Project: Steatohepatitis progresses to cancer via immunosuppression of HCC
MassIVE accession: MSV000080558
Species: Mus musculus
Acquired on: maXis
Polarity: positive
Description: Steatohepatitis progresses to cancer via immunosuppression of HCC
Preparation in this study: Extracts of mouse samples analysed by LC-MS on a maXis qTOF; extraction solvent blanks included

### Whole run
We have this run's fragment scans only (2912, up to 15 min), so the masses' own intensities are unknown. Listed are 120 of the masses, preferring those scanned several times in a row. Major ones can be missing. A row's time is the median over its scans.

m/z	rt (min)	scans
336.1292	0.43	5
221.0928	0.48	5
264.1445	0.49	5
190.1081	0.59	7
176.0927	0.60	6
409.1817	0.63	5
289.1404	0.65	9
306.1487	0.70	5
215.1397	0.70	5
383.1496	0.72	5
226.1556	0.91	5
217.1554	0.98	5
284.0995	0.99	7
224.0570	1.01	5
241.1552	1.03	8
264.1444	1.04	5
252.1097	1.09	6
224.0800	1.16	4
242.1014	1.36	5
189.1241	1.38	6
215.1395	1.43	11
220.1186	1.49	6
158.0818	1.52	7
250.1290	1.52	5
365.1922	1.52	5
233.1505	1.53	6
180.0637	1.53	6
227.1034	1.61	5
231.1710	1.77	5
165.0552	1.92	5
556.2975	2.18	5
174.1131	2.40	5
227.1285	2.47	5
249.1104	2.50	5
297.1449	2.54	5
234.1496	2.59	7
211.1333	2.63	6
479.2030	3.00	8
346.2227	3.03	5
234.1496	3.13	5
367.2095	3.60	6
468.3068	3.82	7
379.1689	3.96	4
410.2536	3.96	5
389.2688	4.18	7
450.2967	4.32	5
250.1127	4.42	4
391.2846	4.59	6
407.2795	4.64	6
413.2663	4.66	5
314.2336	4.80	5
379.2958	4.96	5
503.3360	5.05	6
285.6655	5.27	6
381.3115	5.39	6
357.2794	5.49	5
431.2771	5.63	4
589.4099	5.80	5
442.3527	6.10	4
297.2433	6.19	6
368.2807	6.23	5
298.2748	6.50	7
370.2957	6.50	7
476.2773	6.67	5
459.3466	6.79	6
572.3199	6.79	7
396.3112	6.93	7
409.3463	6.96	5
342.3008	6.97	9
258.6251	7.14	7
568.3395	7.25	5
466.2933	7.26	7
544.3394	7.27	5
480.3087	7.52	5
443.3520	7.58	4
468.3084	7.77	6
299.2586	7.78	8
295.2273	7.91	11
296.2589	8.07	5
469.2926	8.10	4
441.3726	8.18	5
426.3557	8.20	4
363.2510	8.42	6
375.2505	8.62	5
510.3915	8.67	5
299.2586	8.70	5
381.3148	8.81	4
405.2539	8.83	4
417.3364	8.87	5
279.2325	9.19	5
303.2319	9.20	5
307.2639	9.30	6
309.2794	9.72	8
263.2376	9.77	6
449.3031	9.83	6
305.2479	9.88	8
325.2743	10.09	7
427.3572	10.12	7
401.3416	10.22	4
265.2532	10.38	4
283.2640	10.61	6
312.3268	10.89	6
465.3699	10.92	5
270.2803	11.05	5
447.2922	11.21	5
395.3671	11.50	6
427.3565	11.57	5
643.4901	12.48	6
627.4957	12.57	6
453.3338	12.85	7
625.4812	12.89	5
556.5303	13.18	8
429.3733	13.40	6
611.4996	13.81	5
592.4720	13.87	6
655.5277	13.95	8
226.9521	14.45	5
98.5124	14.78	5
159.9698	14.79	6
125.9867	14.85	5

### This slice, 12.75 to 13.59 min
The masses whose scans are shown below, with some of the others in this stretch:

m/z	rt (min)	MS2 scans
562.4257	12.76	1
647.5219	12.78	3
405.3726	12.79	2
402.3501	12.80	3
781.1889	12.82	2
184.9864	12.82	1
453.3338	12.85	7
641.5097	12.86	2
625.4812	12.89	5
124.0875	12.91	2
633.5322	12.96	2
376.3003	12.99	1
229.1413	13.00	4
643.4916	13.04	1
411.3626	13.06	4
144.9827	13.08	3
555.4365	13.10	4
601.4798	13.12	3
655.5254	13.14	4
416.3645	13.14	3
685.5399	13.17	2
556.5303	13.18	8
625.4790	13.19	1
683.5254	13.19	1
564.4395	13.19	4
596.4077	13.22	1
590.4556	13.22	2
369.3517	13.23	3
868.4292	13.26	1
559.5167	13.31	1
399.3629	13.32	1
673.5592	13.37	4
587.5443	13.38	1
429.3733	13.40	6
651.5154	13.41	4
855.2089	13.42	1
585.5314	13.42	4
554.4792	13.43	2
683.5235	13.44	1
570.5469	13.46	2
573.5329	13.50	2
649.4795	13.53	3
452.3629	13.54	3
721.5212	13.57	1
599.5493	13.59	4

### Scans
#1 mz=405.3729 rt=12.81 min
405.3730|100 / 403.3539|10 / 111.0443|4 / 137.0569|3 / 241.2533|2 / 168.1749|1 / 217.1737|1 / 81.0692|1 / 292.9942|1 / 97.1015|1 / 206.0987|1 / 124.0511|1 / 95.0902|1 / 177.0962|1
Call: Tentative composition C27H49O2+.

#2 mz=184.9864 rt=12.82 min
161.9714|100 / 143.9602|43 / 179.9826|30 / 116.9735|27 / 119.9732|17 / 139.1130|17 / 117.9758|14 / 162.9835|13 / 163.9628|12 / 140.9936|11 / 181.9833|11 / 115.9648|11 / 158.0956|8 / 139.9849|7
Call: Likely inorganic or metal-containing ion. Confidence 0.80.

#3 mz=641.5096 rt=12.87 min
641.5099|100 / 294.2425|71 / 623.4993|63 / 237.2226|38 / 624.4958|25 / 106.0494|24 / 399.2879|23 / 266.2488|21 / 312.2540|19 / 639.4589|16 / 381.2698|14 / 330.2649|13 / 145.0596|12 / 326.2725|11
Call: C36H69N2O7+; most likely C36H68N2O7 as [M+H]+. No structure assigned. Confidence 0.95.
Chance of each structure for C36H68N2O7 [M+H]+:
- Topostin D (D640), CCCCCCCCCCCCCC(CC(=O)NCC(=O)NC(CO)C(=O)O)OC(=O)CCCCCCCCCCCC(C)C (0.14)
- CC(C)CCCCCCCCCCCC(=O)OC(CCCCCCCCCCC(C)C)CC(=O)NCC(=O)NC(CO)C(=O)O (0.14)
- NAGlySer 15:0/16:0, CCCCCCCCCCCCCCC(=O)OC(CCCCCCCC)CCCCCCC(=O)NCC(=O)NC(CO)C(=O)O (0.04)
- something else (0.68)
Fragment ions:
- 106.0494: C3H8NO3+
- 237.2226: C16H29O+
- 266.2488: C17H32NO+
- 294.2425: C18H32NO2+
- 312.2540: C18H34NO3+
- 326.2725: C22H34N2+•
- 330.2649: C18H36NO4+
- 399.2879: C21H39N2O5+
- 623.4993: C36H67N2O6+ (loss of H2O)
- 641.5099: precursor

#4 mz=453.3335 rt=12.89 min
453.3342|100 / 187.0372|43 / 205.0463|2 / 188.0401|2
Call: Tentative composition C28H46NaO3+. Confidence 0.58.
Chance of each structure for C28H46O3 [M+Na]+:
- Cc1c(O)cc2c(c1C=O)OC(C)(CCCC(C)CCCC(C)CCCC(C)C)CC2 (0.11)
- Cc1cc(O)c(C=O)c2c1OC(C)(CCCC(C)CCCC(C)CCCC(C)C)CC2 (0.10)
- CC(=O)c1c(O)ccc2c1OC(C)(CCCC(C)CCCC(C)CCCC(C)C)CC2 (0.06)
- CC(=O)c1cc2c(cc1O)OC(C)(CCCC(C)CCCC(C)CCCC(C)C)CC2 (0.04)
- something else (0.69)
Fragment ions:
- 187.0372: C9H8NaO3+
- 453.3342: precursor

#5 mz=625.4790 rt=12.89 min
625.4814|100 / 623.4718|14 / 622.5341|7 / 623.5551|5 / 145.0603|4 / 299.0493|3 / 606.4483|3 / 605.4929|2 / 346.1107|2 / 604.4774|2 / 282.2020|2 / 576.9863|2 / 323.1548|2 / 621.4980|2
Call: The ion is C38H66NaO5+. This ion alone may not settle the call.

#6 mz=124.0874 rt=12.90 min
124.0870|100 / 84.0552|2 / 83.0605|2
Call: Tentative composition C6H10N3+. This scan alone may not settle the call. Confidence 0.88.
Fragment ions:
- 83.0605: C4H7N2+ (loss of C2H3N)
- 84.0552: C3H6N3+ (loss of C3H4)
- 124.0870: precursor

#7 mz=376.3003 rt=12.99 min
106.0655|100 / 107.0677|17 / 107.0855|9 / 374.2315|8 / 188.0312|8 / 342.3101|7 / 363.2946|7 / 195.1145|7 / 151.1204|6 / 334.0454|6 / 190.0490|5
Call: Tentative composition C27H38N+. Confidence 0.64.
Chance of each structure for C27H37N [M+H]+:
- c1ccc(N2CCC34CCCCC23C2CC3C(CC2CC4)C32CCCC2)cc1 (0.12)
- something else (0.88)
Fragment ions:
- 106.0655: C7H8N+
- 107.0855: C8H11+

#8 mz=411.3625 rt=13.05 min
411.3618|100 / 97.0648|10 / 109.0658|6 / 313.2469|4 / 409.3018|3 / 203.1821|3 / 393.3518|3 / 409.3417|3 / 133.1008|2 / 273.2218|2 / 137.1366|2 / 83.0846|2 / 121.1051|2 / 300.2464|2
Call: The ion is C29H47O+.

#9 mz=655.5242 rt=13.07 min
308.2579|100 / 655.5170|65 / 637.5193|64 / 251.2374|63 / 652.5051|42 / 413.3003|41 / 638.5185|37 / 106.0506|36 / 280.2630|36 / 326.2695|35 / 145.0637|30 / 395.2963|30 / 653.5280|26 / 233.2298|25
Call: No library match. No formula scored well. Small ions: 106.0506 C3H8NO3+.

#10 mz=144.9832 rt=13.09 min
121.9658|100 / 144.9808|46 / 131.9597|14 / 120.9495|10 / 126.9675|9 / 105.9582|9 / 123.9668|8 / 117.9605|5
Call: Tentative composition C5H2N2NaS+. This scan alone may not settle the call. Some main peaks are unassigned, so the spectrum may be mixed.

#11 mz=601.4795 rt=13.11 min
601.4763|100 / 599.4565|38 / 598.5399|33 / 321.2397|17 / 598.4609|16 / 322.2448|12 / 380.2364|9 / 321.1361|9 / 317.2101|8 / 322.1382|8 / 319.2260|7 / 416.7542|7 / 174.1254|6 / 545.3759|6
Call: Tentative composition C36H66NaO5+. The call may need more than this one scan.

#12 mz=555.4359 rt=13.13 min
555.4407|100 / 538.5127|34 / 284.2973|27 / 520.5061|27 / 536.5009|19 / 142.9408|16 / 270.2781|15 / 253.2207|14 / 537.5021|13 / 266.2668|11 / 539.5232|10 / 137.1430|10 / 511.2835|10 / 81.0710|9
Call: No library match. No formula scored well. Small ions: 81.0710 C6H9+.

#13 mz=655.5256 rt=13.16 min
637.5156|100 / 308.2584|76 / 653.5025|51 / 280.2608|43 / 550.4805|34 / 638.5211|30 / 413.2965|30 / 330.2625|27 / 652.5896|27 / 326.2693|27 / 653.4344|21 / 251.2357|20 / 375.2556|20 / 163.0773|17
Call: C37H71N2O7+; most likely C37H70N2O7 as [M+H]+. No structure assigned. Confidence 0.94. Class: Carboxylic acids and derivatives.
Fragment ions:
- 251.2357: C17H31O+
- 308.2584: C19H34NO2+
- 326.2693: C19H36NO3+
- 330.2625: C18H36NO4+
- 550.4805: C34H64NO4+
- 637.5156: C37H69N2O6+ (loss of H2O)

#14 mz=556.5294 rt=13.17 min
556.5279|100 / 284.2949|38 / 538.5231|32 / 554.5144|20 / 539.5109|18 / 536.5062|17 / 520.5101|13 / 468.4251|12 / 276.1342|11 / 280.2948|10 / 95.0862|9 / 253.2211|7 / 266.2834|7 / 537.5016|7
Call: The ion is C34H70NO4+.

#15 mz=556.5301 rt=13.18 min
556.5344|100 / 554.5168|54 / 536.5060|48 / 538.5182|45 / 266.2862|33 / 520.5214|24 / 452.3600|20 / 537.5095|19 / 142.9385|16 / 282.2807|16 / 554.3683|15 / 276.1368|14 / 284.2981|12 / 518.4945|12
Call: Tentative composition C34H70NO4+.

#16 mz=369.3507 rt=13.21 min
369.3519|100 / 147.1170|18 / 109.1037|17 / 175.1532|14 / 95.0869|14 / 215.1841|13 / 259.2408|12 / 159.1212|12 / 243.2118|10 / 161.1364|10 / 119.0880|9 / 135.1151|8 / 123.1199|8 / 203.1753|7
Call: The ion is C27H45+.

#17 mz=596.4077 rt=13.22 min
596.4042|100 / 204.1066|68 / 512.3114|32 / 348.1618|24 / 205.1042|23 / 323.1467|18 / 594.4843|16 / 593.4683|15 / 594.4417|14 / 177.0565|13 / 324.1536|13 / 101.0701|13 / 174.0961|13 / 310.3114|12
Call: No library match. No formula scored well. Small ions: 101.0701 C4H9N2O+.

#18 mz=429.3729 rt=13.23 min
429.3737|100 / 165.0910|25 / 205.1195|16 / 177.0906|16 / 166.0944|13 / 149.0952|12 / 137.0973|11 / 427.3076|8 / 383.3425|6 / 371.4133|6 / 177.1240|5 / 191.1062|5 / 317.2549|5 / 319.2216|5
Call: The ion is C29H49O2+.

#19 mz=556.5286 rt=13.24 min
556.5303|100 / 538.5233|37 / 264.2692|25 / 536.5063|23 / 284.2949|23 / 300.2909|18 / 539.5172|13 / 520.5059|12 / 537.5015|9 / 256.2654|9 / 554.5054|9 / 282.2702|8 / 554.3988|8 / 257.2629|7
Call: The ion is C34H70NO4+.

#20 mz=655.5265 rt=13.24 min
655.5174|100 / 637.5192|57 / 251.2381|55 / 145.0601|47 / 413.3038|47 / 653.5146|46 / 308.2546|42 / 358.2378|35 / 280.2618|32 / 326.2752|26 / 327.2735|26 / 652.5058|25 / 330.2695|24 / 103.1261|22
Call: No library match. No formula scored well. Losses from the precursor: H2O to 637.5192. Small ions: 145.0601 C5H9N2O3+.

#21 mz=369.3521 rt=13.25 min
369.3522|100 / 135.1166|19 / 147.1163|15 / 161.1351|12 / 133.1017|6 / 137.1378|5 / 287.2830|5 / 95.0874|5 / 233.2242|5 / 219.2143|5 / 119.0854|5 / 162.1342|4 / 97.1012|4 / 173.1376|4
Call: The ion is C27H45+.

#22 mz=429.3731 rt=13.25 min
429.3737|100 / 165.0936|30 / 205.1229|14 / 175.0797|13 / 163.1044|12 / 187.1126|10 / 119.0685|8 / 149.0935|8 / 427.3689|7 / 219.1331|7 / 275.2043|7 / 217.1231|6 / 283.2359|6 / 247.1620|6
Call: Tentative composition C29H49O2+.

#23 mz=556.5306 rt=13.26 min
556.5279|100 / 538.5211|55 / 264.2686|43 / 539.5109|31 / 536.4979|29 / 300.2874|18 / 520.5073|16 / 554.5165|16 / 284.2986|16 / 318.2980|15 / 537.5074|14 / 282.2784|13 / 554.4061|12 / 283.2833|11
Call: A weak lead: Cer 34:0;O3, C34H69NO4, [M+H]+.

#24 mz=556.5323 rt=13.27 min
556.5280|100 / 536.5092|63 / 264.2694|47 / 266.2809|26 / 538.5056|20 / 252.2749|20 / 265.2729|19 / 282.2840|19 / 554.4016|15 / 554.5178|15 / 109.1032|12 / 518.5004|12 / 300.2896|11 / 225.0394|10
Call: Tentative composition C34H70NO4+. Some main peaks are unassigned, so the spectrum may be mixed.

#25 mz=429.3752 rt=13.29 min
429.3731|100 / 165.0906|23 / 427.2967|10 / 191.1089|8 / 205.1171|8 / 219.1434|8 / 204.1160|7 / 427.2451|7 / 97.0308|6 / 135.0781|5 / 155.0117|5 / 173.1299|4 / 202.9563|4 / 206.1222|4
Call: Tentative composition C29H49O2+. This scan alone may not settle the call.

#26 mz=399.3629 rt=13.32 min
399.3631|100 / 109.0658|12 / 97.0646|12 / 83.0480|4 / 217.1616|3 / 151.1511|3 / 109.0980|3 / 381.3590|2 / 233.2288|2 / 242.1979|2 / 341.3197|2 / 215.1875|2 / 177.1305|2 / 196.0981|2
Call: C28H47O+; most likely C28H46O as [M+H]+. No structure assigned.

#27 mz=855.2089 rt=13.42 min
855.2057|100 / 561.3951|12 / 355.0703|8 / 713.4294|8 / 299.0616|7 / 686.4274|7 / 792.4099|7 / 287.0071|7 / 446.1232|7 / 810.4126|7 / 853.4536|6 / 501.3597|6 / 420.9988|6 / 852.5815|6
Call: Tentative composition C42H40NaO18+.

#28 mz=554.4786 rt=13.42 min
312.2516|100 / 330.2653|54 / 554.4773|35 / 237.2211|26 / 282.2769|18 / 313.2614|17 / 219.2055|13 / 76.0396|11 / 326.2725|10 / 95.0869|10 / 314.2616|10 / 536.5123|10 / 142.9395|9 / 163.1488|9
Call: C33H64NO5+; most likely C33H63NO5 as [M+H]+. No structure assigned. This scan alone may not settle the call. Confidence 0.71.
Chance of each structure for C33H63NO5 [M+H]+:
- Topostin B-553, CCCCCCCCCCCCCC(CC(=O)NCC(=O)O)OC(=O)CCCCCCCCCCCC(C)C (0.17)
- 5-oxo-2-(tetradecanoylamino)-5-tetradecoxypentanoic acid, CCCCCCCCCCCCCCOC(=O)CCC(NC(=O)CCCCCCCCCCCCC)C(=O)O (0.04)
- something else (0.79)
Fragment ions:
- 76.0396: C2H6NO2+
- 163.1488: C12H19+
- 237.2211: C16H29O+
- 312.2516: C18H34NO3+
- 330.2653: C18H36NO4+
- 554.4773: precursor

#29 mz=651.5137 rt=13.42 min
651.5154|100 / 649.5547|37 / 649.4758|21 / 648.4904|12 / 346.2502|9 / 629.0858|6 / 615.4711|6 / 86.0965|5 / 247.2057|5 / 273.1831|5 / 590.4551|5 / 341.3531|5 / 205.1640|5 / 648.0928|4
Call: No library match. No formula scored well. Small ions: 86.0965 C5H12N+.

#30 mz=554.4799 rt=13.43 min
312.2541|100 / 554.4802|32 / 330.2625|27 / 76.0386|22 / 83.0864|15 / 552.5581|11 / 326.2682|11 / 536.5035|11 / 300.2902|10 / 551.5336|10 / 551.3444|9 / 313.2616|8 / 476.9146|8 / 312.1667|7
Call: Tentative composition C33H64NO5+. Confidence 0.60.
Chance of each structure for C33H63NO5 [M+H]+:
- Topostin B-553, CCCCCCCCCCCCCC(CC(=O)NCC(=O)O)OC(=O)CCCCCCCCCCCC(C)C (0.19)
- 2-(7-octadecanoyloxytridecanoylamino)acetic acid, CCCCCCCCCCCCCCCCCC(=O)OC(CCCCCC)CCCCCC(=O)NCC(=O)O (0.04)
- something else (0.77)
Fragment ions:
- 76.0386: C2H6NO2+
- 83.0864: C6H11+
- 300.2902: C18H38NO2+
- 312.2541: C18H34NO3+
- 326.2682: C19H36NO3+
- 330.2625: C18H36NO4+
- 554.4802: precursor

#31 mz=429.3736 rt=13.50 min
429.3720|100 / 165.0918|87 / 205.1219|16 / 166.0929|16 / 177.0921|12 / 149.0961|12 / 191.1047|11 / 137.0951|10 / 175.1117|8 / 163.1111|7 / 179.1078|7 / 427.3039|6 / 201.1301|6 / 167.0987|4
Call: Tentative composition C29H49O2+. Confidence 0.69.
Chance of each structure for C29H48O2 [M+H]+:
- C=C(C)CCCC(C)CCCC(C)CCCC1(C)CCc2c(C)c(O)c(C)c(C)c2O1 (0.24)
- something else (0.76)
Fragment ions:
- 137.0951: C9H13O+
- 149.0961: C10H13O+
- 163.1111: C11H15O+
- 165.0918: C10H13O2+
- 175.1117: C12H15O+
- 177.0921: C11H13O2+
- 179.1078: C11H15O2+
- 205.1219: C13H17O2+
- 429.3720: precursor

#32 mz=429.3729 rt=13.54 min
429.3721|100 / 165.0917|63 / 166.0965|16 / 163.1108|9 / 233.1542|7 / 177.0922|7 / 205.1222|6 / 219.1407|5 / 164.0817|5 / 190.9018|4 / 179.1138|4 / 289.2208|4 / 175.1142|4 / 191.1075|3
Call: The ion is C29H49O2+. Confidence 0.99.
Fragment ions:
- 163.1108: C11H15O+
- 165.0917: C10H13O2+
- 177.0922: C11H13O2+
- 191.1075: C12H15O2+
- 205.1222: C13H17O2+
- 233.1542: C15H21O2+
- 429.3721: precursor

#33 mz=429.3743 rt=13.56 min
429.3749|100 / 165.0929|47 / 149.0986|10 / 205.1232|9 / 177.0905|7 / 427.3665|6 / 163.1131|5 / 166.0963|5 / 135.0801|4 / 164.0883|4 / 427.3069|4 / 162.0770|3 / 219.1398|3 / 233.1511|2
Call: The ion is C29H49O2+.

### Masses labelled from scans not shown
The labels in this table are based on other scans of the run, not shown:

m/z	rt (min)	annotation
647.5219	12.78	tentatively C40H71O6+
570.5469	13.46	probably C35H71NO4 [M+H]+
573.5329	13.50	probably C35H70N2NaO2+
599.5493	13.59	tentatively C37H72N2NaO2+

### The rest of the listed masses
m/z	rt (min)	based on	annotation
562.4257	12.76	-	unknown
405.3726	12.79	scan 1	tentatively C27H49O2+
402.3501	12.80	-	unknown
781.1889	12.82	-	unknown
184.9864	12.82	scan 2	probably an inorganic or metal-containing ion
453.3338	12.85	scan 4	tentatively C28H46NaO3+
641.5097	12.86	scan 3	probably C36H68N2O7 [M+H]+
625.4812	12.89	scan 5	probably C38H66NaO5+
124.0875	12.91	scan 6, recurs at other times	tentatively C6H10N3+ (perhaps background, or a peak's tail)
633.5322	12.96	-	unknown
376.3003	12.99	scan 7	tentatively C27H38N+
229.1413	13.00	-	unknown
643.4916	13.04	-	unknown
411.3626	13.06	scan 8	probably C29H47O+
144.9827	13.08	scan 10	tentatively C5H2N2NaS+ (the spectrum may be mixed)
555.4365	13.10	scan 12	unknown
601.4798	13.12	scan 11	tentatively C36H66NaO5+
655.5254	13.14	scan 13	probably C37H70N2O7 [M+H]+
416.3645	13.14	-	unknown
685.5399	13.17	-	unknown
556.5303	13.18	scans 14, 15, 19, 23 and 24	tentatively Cer 34:0;O3, C34H69NO4 [M+H]+
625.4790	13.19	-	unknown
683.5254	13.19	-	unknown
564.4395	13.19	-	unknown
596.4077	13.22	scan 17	unknown
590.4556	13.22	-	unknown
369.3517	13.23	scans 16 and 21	probably C27H45+
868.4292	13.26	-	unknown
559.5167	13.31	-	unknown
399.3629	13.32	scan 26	probably C28H46O [M+H]+
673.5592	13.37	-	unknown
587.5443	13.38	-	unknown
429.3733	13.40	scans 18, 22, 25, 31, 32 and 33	probably C29H49O2+
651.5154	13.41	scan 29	unknown
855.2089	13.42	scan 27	tentatively C42H40NaO18+
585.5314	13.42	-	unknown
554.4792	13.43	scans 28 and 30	probably C33H63NO5 [M+H]+
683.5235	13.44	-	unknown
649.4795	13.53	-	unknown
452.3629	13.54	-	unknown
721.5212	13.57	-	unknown